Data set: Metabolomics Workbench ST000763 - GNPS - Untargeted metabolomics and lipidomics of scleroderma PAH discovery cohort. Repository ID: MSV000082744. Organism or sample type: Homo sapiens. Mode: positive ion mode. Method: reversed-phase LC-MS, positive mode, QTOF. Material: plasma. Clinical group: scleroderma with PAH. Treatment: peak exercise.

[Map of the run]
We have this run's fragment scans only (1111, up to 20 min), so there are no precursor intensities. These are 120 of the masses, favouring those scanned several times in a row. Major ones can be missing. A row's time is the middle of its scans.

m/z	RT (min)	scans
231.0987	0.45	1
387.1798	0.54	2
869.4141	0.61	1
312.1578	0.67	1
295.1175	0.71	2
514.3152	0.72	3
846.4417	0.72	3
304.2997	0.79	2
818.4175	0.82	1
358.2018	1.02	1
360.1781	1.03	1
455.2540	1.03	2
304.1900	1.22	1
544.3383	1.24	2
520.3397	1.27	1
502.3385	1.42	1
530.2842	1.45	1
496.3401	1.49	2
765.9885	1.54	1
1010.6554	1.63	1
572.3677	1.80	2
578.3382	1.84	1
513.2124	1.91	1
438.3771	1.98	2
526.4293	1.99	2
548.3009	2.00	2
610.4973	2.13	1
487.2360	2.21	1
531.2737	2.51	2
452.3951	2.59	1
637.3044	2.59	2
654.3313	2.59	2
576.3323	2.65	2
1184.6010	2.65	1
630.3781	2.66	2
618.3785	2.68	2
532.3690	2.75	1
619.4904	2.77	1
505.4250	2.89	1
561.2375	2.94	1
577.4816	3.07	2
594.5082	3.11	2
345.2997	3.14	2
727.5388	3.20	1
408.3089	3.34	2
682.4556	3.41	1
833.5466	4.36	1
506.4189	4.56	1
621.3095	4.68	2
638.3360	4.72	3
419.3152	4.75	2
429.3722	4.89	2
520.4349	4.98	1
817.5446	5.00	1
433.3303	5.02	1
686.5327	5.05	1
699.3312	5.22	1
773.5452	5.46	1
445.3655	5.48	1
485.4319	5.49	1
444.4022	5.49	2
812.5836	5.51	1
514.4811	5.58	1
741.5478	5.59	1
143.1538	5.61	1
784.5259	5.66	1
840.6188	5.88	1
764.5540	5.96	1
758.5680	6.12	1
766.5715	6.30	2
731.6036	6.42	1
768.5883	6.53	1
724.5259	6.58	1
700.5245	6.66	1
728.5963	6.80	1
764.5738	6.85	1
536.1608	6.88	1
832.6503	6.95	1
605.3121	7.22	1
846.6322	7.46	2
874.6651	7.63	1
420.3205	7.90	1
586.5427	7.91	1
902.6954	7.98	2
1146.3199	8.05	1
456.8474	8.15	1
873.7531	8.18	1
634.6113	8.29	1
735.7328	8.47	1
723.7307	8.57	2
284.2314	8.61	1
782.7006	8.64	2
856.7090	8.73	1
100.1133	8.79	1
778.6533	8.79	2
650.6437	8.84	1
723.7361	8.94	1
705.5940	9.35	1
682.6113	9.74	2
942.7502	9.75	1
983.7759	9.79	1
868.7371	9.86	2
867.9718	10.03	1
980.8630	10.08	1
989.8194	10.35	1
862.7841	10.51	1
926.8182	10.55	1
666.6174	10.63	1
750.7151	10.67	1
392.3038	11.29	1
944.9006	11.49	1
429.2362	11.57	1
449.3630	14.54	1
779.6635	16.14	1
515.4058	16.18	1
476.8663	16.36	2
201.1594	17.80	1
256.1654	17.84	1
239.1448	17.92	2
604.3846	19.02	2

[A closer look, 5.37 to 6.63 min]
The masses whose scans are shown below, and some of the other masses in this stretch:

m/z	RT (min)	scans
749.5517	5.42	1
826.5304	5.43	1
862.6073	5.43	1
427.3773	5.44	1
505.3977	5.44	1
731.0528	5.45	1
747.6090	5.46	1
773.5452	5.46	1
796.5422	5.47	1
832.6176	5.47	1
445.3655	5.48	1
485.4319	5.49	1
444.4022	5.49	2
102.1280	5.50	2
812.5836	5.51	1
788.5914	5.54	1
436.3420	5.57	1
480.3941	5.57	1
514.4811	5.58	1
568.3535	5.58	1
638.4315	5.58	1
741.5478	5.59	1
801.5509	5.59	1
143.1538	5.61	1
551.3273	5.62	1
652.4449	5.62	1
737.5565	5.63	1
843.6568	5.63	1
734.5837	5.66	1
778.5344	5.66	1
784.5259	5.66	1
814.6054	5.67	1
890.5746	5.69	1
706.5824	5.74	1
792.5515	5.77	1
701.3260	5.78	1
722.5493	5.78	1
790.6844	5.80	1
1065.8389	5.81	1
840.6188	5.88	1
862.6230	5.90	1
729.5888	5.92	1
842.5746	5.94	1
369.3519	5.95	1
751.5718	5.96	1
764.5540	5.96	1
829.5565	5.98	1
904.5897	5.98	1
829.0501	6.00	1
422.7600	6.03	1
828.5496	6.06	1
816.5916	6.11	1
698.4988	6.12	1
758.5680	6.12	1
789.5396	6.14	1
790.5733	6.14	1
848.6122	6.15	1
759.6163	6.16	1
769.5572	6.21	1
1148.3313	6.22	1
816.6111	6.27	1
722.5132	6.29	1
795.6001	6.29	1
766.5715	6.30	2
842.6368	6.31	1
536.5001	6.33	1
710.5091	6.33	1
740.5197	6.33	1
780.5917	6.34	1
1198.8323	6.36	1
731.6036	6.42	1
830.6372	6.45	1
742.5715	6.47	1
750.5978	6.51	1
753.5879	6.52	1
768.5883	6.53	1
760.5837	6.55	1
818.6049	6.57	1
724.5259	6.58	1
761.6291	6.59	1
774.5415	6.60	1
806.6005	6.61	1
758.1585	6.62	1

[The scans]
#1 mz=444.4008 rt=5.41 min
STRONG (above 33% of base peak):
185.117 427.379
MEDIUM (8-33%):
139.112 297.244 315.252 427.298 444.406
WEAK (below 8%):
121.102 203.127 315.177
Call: Ion formula probably C26H54NO4+. This ion alone may not settle the call.
Peak assignments: 444.406: C26H54NO4+ (precursor) | 427.379: C26H51O4+ | 315.252: C18H35O4+ | 203.127: C10H19O4+ | 185.117: C10H17O3+ | 139.112: C9H15O+ | 121.102: C9H13+

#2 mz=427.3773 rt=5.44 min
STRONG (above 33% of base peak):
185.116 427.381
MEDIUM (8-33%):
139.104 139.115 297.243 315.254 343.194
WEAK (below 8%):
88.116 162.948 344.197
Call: C26H51O4+; most likely C26H50O4 as [M+H]+. No structure assigned. Class: Fatty Acyls. A better scan would help confirm this.
Candidates for C26H50O4 [M+H]+, with the chance of each: Dioctyl sebacate, CCCCCCCCOC(=O)CCCCCCCCC(=O)OCCCCCCCC 8% | bis (2ethylhexyl) sebacate, CCCCC(CC)COC(=O)CCCCCCCCC(=O)OCC(CC)CCCC 7% | not listed 85%
Peak assignments: 427.381: C26H51O4+ (precursor) | 315.254: C18H35O4+ | 297.243: C18H33O3+ | 185.116: C10H17O3+

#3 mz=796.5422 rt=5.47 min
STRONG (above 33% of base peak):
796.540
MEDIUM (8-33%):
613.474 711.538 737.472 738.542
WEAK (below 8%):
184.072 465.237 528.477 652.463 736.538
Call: Tentatively the lipid PC 34:2;O (C42H80NO9P, [M+Na]+).
Peak assignments: 796.540: C42H80NNaO9P+ (precursor) | 737.472: C39H71NaO9P+ | 652.463: C35H68NNaO6P+ | 465.237: C23H39NaO6P+

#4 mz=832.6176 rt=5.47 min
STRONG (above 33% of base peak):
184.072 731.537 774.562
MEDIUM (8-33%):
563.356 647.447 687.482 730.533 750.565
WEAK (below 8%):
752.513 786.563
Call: Precursor ion composition C49H87NO7P+; no structure assigned.
Peak assignments: 774.562: C46H79O7P+• | 731.537: C44H76O6P+ | 730.533: C47H73NO3P+ | 647.447: C38H64O6P+ | 184.072: C5H15NO4P+

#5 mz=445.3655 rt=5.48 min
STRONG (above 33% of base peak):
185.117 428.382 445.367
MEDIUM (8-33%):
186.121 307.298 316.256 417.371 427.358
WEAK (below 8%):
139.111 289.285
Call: Ion formula C29H49O3+; adduct and structure open. A better scan would help confirm this.

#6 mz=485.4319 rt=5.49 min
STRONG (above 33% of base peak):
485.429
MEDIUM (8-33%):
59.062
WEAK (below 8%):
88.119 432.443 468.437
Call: Ion formula probably C28H57N2O4+. This ion alone may not settle the call.

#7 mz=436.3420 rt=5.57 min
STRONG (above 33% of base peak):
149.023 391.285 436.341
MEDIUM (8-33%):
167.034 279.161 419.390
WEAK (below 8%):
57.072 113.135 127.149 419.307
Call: Ion formula probably C26H46NO4+. The call may need more than this one scan.
Peak assignments: 436.341: C26H46NO4+ (precursor) | 391.285: C24H39O4+ | 279.161: C16H23O4+ | 167.034: C8H7O4+ | 149.023: C8H5O3+ | 127.149: C9H19+

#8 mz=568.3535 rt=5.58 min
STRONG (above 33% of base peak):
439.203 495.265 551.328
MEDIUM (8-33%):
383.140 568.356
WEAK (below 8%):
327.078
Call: C34H51NO4P+; most likely C34H47O4P as [M+NH4]+. No structure assigned.
Candidates for C34H47O4P [M+NH4]+, with the chance of each: bis(2,4-ditert-butylphenyl) phenyl phosphate, CC(C)(C)c1ccc(OP(=O)(Oc2ccccc2)Oc2ccc(C(C)(C)C)cc2C(C)(C)C)c(C(C)(C)C)c1 22% | CC(C)(C)c1ccc(OP(=O)(Oc2ccc(C(C)(C)C)cc2)Oc2ccc(C(C)(C)C)cc2C(C)(C)C)cc1 (in silico) 12% | not listed 66%
Peak assignments: 568.356: C34H51NO4P+ (precursor) | 551.328: C34H48O4P+ | 495.265: C30H40O4P+ | 439.203: C26H32O4P+ | 383.140: C22H24O4P+ | 327.078: C18H16O4P+

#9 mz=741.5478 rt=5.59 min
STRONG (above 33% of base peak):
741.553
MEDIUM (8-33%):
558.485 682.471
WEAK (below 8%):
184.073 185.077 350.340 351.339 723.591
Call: Ion formula C39H79N2NaO7P+; adduct and structure open. Class: Sphingolipids.
Peak assignments: 741.553: C39H79N2NaO7P+ (precursor) | 351.339: C22H43N2O+

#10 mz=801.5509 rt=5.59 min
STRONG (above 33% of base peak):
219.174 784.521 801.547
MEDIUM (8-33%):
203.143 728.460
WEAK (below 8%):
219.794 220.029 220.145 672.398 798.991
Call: Tentatively Irganox 3114, CC(C)(C)c1cc(Cn2c(=O)n(Cc3cc(C(C)(C)C)c(O)c(C(C)(C)C)c3)c(=O)n(Cc3cc(C(C)(C)C)c(O)c(C(C)(C)C)c3)c2=O)cc(C(C)(C)C)c1O (C48H69N3O6, [M+NH4]+). Class: Benzene and substituted derivatives.
Candidates for C48H69N3O6 [M+NH4]+, with the chance of each: Irganox 3114, CC(C)(C)c1cc(Cn2c(=O)n(Cc3cc(C(C)(C)C)c(O)c(C(C)(C)C)c3)c(=O)n(Cc3cc(C(C)(C)C)c(O)c(C(C)(C)C)c3)c2=O)cc(C(C)(C)C)c1O 66% | not listed 34%
Peak assignments: 801.547: C48H73N4O6+ (precursor) | 784.521: C48H70N3O6+ | 728.460: C44H62N3O6+ | 220.145: C12H18N3O+ | 219.174: C15H23O+ | 203.143: C14H19O+

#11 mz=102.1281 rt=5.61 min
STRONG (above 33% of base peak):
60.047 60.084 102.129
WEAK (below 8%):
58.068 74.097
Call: Ion formula probably C6H16N+.

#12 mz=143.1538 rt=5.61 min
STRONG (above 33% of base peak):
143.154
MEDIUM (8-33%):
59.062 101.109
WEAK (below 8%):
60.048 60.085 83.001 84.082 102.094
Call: C8H19N2+; most likely C8H18N2 as [M+H]+. No structure assigned.

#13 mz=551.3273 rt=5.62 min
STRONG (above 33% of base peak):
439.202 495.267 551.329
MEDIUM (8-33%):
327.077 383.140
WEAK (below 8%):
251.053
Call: Elutes with scan 8, and the two masses fit one molecule, C34H47O4P, as [M+NH4]+ there and [M+H]+ here. Tentatively bis(2,4-ditert-butylphenyl) phenyl phosphate, CC(C)(C)c1ccc(OP(=O)(Oc2ccccc2)Oc2ccc(C(C)(C)C)cc2C(C)(C)C)c(C(C)(C)C)c1 (C34H47O4P, [M+H]+). Class: Organic phosphoric acids and derivatives.
Candidates for C34H47O4P [M+H]+, with the chance of each: bis(2,4-ditert-butylphenyl) phenyl phosphate, CC(C)(C)c1ccc(OP(=O)(Oc2ccccc2)Oc2ccc(C(C)(C)C)cc2C(C)(C)C)c(C(C)(C)C)c1 55% | not listed 45%
Peak assignments: 551.329: C34H48O4P+ (precursor) | 495.267: C30H40O4P+ | 439.202: C26H32O4P+ | 383.140: C22H24O4P+ | 327.077: C18H16O4P+

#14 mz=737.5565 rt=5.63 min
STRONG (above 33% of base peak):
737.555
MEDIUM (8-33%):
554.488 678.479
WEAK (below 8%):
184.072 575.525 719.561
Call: Probably SM 35:2;O2, C40H79N2O6P, as [M+Na]+.
Peak assignments: 737.555: C40H79N2NaO6P+ (precursor) | 678.479: C37H70NNaO6P+

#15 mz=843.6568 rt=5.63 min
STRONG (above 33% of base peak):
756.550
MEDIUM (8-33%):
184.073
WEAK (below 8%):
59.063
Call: Ion formula probably C47H92N2O8P+.
Peak assignments: 756.550: C42H79NO8P+ | 184.073: C5H15NO4P+

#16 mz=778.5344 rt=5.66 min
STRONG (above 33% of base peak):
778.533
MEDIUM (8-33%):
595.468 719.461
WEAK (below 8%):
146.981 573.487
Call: Ion formula probably C42H78NNaO8P+.
Peak assignments: 778.533: C42H78NNaO8P+ (precursor) | 719.461: C39H69NaO8P+ | 146.981: C2H5NaO4P+

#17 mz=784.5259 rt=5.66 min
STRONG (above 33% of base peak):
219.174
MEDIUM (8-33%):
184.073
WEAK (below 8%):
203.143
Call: Elutes with scan 10, and together they fit one molecule, C48H69N3O6, as [M+NH4]+ there and [M+H]+ here. Tentatively Irganox 3114, CC(C)(C)c1cc(Cn2c(=O)n(Cc3cc(C(C)(C)C)c(O)c(C(C)(C)C)c3)c(=O)n(Cc3cc(C(C)(C)C)c(O)c(C(C)(C)C)c3)c2=O)cc(C(C)(C)C)c1O (C48H69N3O6, [M+H]+). Class: Benzene and substituted derivatives.
Candidates for C48H69N3O6 [M+H]+, with the chance of each: Irganox 3114, CC(C)(C)c1cc(Cn2c(=O)n(Cc3cc(C(C)(C)C)c(O)c(C(C)(C)C)c3)c(=O)n(Cc3cc(C(C)(C)C)c(O)c(C(C)(C)C)c3)c2=O)cc(C(C)(C)C)c1O 60% | CC(C)(C)c1cc(Cn2c(=O)n(Cc3cc(C(C)(C)C)c(O)c(C(C)(C)C)c3)c(=O)n(Cc3ccc(C(C)(C)C)c(O)c3C(C)(C)C)c2=O)cc(C(C)(C)C)c1O 3% | not listed 37%
Peak assignments: 219.174: C15H23O+

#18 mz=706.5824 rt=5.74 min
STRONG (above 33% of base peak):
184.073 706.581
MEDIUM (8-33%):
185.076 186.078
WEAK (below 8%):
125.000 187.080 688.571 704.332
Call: Ranked ion formulas (unconfirmed): C38H81N3O6P+ 0.39. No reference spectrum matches.

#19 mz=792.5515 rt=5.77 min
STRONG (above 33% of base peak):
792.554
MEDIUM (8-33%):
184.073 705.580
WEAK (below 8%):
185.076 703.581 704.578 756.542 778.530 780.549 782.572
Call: Ion formula C45H79NO8P+; adduct and structure open. Class: Glycerophospholipids.
Peak assignments: 792.554: C45H79NO8P+ (precursor) | 184.073: C5H15NO4P+

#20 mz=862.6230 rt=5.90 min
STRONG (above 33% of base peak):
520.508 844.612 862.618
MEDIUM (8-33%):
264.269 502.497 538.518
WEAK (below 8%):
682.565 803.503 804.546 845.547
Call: Tentatively the lipid Hex2Cer 34:1;O2 (C46H87NO13, [M+H]+).
Peak assignments: 862.618: C46H88NO13+ (precursor) | 844.612: C46H86NO12+ | 804.546: C42H78NO13+ | 682.565: C40H76NO7+ | 538.518: C34H68NO3+ | 520.508: C34H66NO2+ | 502.497: C34H64NO+ | 264.269: C18H34N+

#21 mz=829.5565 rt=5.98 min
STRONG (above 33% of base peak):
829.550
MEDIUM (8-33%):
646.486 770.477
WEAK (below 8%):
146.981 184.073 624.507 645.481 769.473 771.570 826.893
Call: Tentatively the lipid PC 38:6 (C46H80NO8P, [M+Na]+). The selected precursor is its M+1 isotope peak.

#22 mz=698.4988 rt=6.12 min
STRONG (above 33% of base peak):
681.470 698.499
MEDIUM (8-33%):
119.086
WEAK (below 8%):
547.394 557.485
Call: Ion formula probably C42H68NO7+.
Candidates for C42H64O7 [M+NH4]+, with the chance of each: CCCCCCCCCCCCCCCCCC(=O)OCC(O)C1OC(c2ccc(C)c(C)c2)OC2COC(c3ccc(C)c(C)c3)OC21 14% | not listed 86%
Peak assignments: 698.499: C42H68NO7+ (precursor) | 681.470: C42H65O7+ | 119.086: C9H11+

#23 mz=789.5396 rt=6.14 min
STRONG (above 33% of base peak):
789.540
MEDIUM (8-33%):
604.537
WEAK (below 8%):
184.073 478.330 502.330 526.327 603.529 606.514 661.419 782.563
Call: Ion formula probably C46H78O8P+. This ion alone may not settle the call.
Peak assignments: 789.540: C46H78O8P+ (precursor) | 661.419: C38H62O7P+

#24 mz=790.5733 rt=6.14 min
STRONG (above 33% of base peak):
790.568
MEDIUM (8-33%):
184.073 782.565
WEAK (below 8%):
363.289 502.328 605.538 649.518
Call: ether phosphatidylcholine; PC O-38:7; C46H80NO7P; [M+H]+.
Peak assignments: 790.568: C46H81NO7P+ (precursor) | 184.073: C5H15NO4P+

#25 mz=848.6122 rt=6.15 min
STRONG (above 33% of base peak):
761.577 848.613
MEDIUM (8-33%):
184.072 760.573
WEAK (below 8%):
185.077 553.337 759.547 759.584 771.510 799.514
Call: Ion formula probably C49H87NO8P+. A better scan would help confirm this.

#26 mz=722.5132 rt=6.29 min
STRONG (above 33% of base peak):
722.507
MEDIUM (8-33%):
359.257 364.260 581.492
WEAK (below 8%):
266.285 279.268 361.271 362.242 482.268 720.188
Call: C41H73NO7P+; most likely C41H72NO7P as [M+H]+. No structure assigned. Class: Glycerophospholipids.
Peak assignments: 722.507: C41H73NO7P+ (precursor) | 581.492: C39H65O3+ | 482.268: C25H41NO6P+ | 364.260: C18H39NO4P+ | 361.271: C23H37O3+ | 359.257: C23H35O3+ | 279.268: C19H35O+ | 266.285: C18H36N+

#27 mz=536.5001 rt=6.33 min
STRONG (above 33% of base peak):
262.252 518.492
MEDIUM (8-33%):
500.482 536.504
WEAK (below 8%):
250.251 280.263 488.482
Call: C34H66NO3+; most likely C34H65NO3 as [M+H]+. No structure assigned. Class: Sphingolipids.
Peak assignments: 536.504: C34H66NO3+ (precursor) | 518.492: C34H64NO2+ | 500.482: C34H62NO+ | 280.263: C18H34NO+ | 262.252: C18H32N+

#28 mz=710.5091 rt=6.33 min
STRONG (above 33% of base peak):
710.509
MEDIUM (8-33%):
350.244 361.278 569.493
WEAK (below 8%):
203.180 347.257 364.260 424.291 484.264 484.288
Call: Ion formula probably C40H73NO7P+.
Peak assignments: 710.509: C40H73NO7P+ (precursor) | 569.493: C38H65O3+ | 364.260: C18H39NO4P+ | 361.278: C26H35N+• | 350.244: C17H37NO4P+ | 347.257: C22H35O3+ | 203.180: C15H23+

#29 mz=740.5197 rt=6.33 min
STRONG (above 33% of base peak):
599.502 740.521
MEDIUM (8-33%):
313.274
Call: Ion formula C41H75NO8P+; adduct and structure open. Class: Glycerophospholipids.
Peak assignments: 740.521: C41H75NO8P+ (precursor) | 599.502: C39H67O4+ | 313.274: C19H37O3+

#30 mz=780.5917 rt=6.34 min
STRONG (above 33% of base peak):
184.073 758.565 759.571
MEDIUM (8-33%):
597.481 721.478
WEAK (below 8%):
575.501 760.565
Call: The ion is best explained as C45H83NO7P+.
Peak assignments: 597.481: C32H70O7P+ | 575.501: C37H67O4+ | 184.073: C5H15NO4P+

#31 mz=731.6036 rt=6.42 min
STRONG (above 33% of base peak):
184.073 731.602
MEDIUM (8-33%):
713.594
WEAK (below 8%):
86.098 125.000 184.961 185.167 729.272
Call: Level 3: SM 36:1;O2 | C41H83N2O6P | [M+H]+.
Peak assignments: 731.602: C41H84N2O6P+ (precursor) | 713.594: C41H82N2O5P+ | 184.073: C5H15NO4P+ | 125.000: C2H6O4P+

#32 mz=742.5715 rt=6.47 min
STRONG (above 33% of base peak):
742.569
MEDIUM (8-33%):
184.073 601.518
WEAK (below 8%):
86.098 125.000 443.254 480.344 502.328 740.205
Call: ether phosphatidylcholine; PC O-34:3; C42H80NO7P; [M+H]+.
Peak assignments: 742.569: C42H81NO7P+ (precursor) | 601.518: C39H69O4+ | 502.328: C26H49NO6P+ | 480.344: C24H51NO6P+ | 184.073: C5H15NO4P+ | 125.000: C2H6O4P+

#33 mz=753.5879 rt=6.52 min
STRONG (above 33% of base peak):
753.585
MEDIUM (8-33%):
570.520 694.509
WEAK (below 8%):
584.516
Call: Ion formula probably C41H83N2NaO6P+. A better scan would help confirm this.

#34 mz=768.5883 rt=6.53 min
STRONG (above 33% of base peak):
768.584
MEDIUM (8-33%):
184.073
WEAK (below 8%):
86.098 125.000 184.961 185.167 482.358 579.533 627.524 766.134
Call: [M+H]+ of PC O-36:4, C44H82NO7P (rule-based lipid annotation).
Peak assignments: 768.584: C44H83NO7P+ (precursor) | 579.533: C37H71O4+ | 482.358: C24H53NO6P+ | 184.073: C5H15NO4P+ | 125.000: C2H6O4P+

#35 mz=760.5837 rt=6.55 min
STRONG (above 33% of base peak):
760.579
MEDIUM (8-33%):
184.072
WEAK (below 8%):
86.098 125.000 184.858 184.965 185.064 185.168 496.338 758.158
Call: Fragments are those of a phosphatidylcholine. Mass fits PC 34:1, C42H82NO8P, as [M+H]+.
Peak assignments: 760.579: C42H83NO8P+ (precursor) | 496.338: C24H51NO7P+ | 184.072: C5H15NO4P+ | 125.000: C2H6O4P+

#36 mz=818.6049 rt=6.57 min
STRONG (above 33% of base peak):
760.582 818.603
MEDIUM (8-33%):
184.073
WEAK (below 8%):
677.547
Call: Tentatively the lipid PC O-40:7 (C48H84NO7P, [M+H]+).
Peak assignments: 818.603: C48H85NO7P+ (precursor) | 760.582: C46H81O6P+• | 184.073: C5H15NO4P+

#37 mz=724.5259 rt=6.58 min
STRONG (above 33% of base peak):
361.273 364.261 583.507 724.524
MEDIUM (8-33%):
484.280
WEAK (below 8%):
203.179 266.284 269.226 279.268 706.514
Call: Tentatively the lipid PE O-36:5 (C41H74NO7P, [M+H]+).
Peak assignments: 724.524: C41H75NO7P+ (precursor) | 706.514: C41H73NO6P+ | 583.507: C39H67O3+ | 484.280: C25H43NO6P+ | 361.273: C23H37O3+ | 279.268: C19H35O+ | 269.226: C20H29+ | 266.284: C18H36N+ | 203.179: C15H23+

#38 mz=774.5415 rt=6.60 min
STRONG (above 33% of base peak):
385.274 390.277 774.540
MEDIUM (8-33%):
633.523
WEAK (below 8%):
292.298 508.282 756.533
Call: C45H77NO7P+; most likely C45H76NO7P as [M+H]+. No structure assigned.
Peak assignments: 774.540: C45H77NO7P+ (precursor) | 756.533: C45H75NO6P+ | 508.282: C27H43NO6P+

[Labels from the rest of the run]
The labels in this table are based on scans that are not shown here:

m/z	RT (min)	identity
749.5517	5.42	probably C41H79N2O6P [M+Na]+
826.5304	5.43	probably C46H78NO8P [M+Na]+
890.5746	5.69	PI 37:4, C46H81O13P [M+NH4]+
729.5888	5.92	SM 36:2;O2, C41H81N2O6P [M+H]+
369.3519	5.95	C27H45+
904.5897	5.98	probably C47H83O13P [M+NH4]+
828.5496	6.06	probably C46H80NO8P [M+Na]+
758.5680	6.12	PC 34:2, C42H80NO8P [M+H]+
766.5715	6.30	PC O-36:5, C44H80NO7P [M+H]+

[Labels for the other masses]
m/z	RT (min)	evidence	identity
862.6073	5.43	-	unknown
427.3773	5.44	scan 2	probably C26H50O4 [M+H]+
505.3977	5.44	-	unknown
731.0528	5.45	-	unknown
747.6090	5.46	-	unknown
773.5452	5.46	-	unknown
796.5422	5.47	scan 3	tentatively PC 34:2;O, C42H80NO9P [M+Na]+
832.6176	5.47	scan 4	C49H87NO7P+
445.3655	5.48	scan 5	probably C29H49O3+
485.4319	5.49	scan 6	tentatively C28H57N2O4+
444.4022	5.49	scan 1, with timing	probably [M+NH4]+ of the molecule that gives 427.3773 (C26H50O4)
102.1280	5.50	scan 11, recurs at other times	tentatively C6H16N+ (perhaps background, or a peak's tail)
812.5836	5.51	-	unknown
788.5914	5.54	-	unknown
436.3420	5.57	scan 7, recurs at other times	tentatively C26H46NO4+ (perhaps background, or a peak's tail)
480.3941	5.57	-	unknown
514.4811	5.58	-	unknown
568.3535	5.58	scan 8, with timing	probably [M+NH4]+ of the molecule that gives 551.3273 (tentatively bis(2,4-ditert-butylphenyl) phenyl phosphate), usually a lab contaminant
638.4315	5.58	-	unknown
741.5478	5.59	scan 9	C39H79N2NaO7P+
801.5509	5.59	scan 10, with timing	probably [M+NH4]+ of the molecule that gives 784.5259 (tentatively Irganox 3114), usually a lab contaminant
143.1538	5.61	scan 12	probably C8H18N2 [M+H]+
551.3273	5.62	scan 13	tentatively bis(2,4-ditert-butylphenyl) phenyl phosphate, C34H47O4P [M+H]+, usually a lab contaminant
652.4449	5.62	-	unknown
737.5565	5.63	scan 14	likely SM 35:2;O2, C40H79N2O6P [M+Na]+
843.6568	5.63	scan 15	tentatively C47H92N2O8P+
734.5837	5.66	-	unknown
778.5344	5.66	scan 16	tentatively C42H78NNaO8P+
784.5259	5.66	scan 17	tentatively Irganox 3114, C48H69N3O6 [M+H]+, usually a lab contaminant
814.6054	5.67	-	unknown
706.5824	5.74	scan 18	unknown
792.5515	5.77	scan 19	C45H79NO8P+
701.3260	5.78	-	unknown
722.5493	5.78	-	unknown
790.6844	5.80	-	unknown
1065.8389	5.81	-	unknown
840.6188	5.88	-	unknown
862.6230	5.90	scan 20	tentatively Hex2Cer 34:1;O2, C46H87NO13 [M+H]+
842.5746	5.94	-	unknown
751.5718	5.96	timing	probably [M+Na]+ of the molecule that gives 729.5888 (SM 36:2;O2)
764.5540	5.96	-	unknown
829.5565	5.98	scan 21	perhaps an isotope peak of C46H80NNaO8P+
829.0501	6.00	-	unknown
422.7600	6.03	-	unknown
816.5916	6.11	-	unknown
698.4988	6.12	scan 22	tentatively C42H68NO7+
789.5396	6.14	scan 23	tentatively C46H78O8P+
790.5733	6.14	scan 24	PC O-38:7, C46H80NO7P [M+H]+
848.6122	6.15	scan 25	tentatively C49H87NO8P+
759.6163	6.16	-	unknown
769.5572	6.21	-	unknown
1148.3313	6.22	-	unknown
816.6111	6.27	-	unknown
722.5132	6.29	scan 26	probably C41H72NO7P [M+H]+
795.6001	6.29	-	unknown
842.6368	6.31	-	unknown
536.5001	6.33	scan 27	probably C34H65NO3 [M+H]+
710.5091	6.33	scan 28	tentatively C40H73NO7P+
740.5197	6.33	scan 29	C41H75NO8P+
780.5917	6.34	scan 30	C45H83NO7P+
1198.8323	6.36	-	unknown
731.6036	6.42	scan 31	SM 36:1;O2, C41H83N2O6P [M+H]+
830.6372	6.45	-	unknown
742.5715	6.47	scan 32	PC O-34:3, C42H80NO7P [M+H]+
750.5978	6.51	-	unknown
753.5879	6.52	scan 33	tentatively C41H83N2NaO6P+
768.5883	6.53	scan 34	PC O-36:4, C44H82NO7P [M+H]+
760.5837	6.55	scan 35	PC 34:1, C42H82NO8P [M+H]+
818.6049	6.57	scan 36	tentatively PC O-40:7, C48H84NO7P [M+H]+
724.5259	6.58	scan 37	tentatively PE O-36:5, C41H74NO7P [M+H]+
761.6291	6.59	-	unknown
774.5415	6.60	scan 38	probably C45H76NO7P [M+H]+
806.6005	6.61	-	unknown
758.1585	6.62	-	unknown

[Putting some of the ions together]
- At 5.44 min, 2 masses probably come from one molecule, C26H50O4: 427.3773 [M+H]+ and 444.4022 [M+NH4]+.
- At 5.62 min, 2 masses probably come from one molecule, tentatively bis(2,4-ditert-butylphenyl) phenyl phosphate (C34H47O4P), usually a lab contaminant: 551.3273 [M+H]+ and 568.3535 [M+NH4]+.
- At 5.66 min, 2 masses probably come from one molecule, tentatively Irganox 3114 (C48H69N3O6), usually a lab contaminant: 784.5259 [M+H]+ and 801.5509 [M+NH4]+.
- At 5.92 min, 2 masses probably come from one molecule, SM 36:2;O2 (C41H81N2O6P): 729.5888 [M+H]+ and 751.5718 [M+Na]+.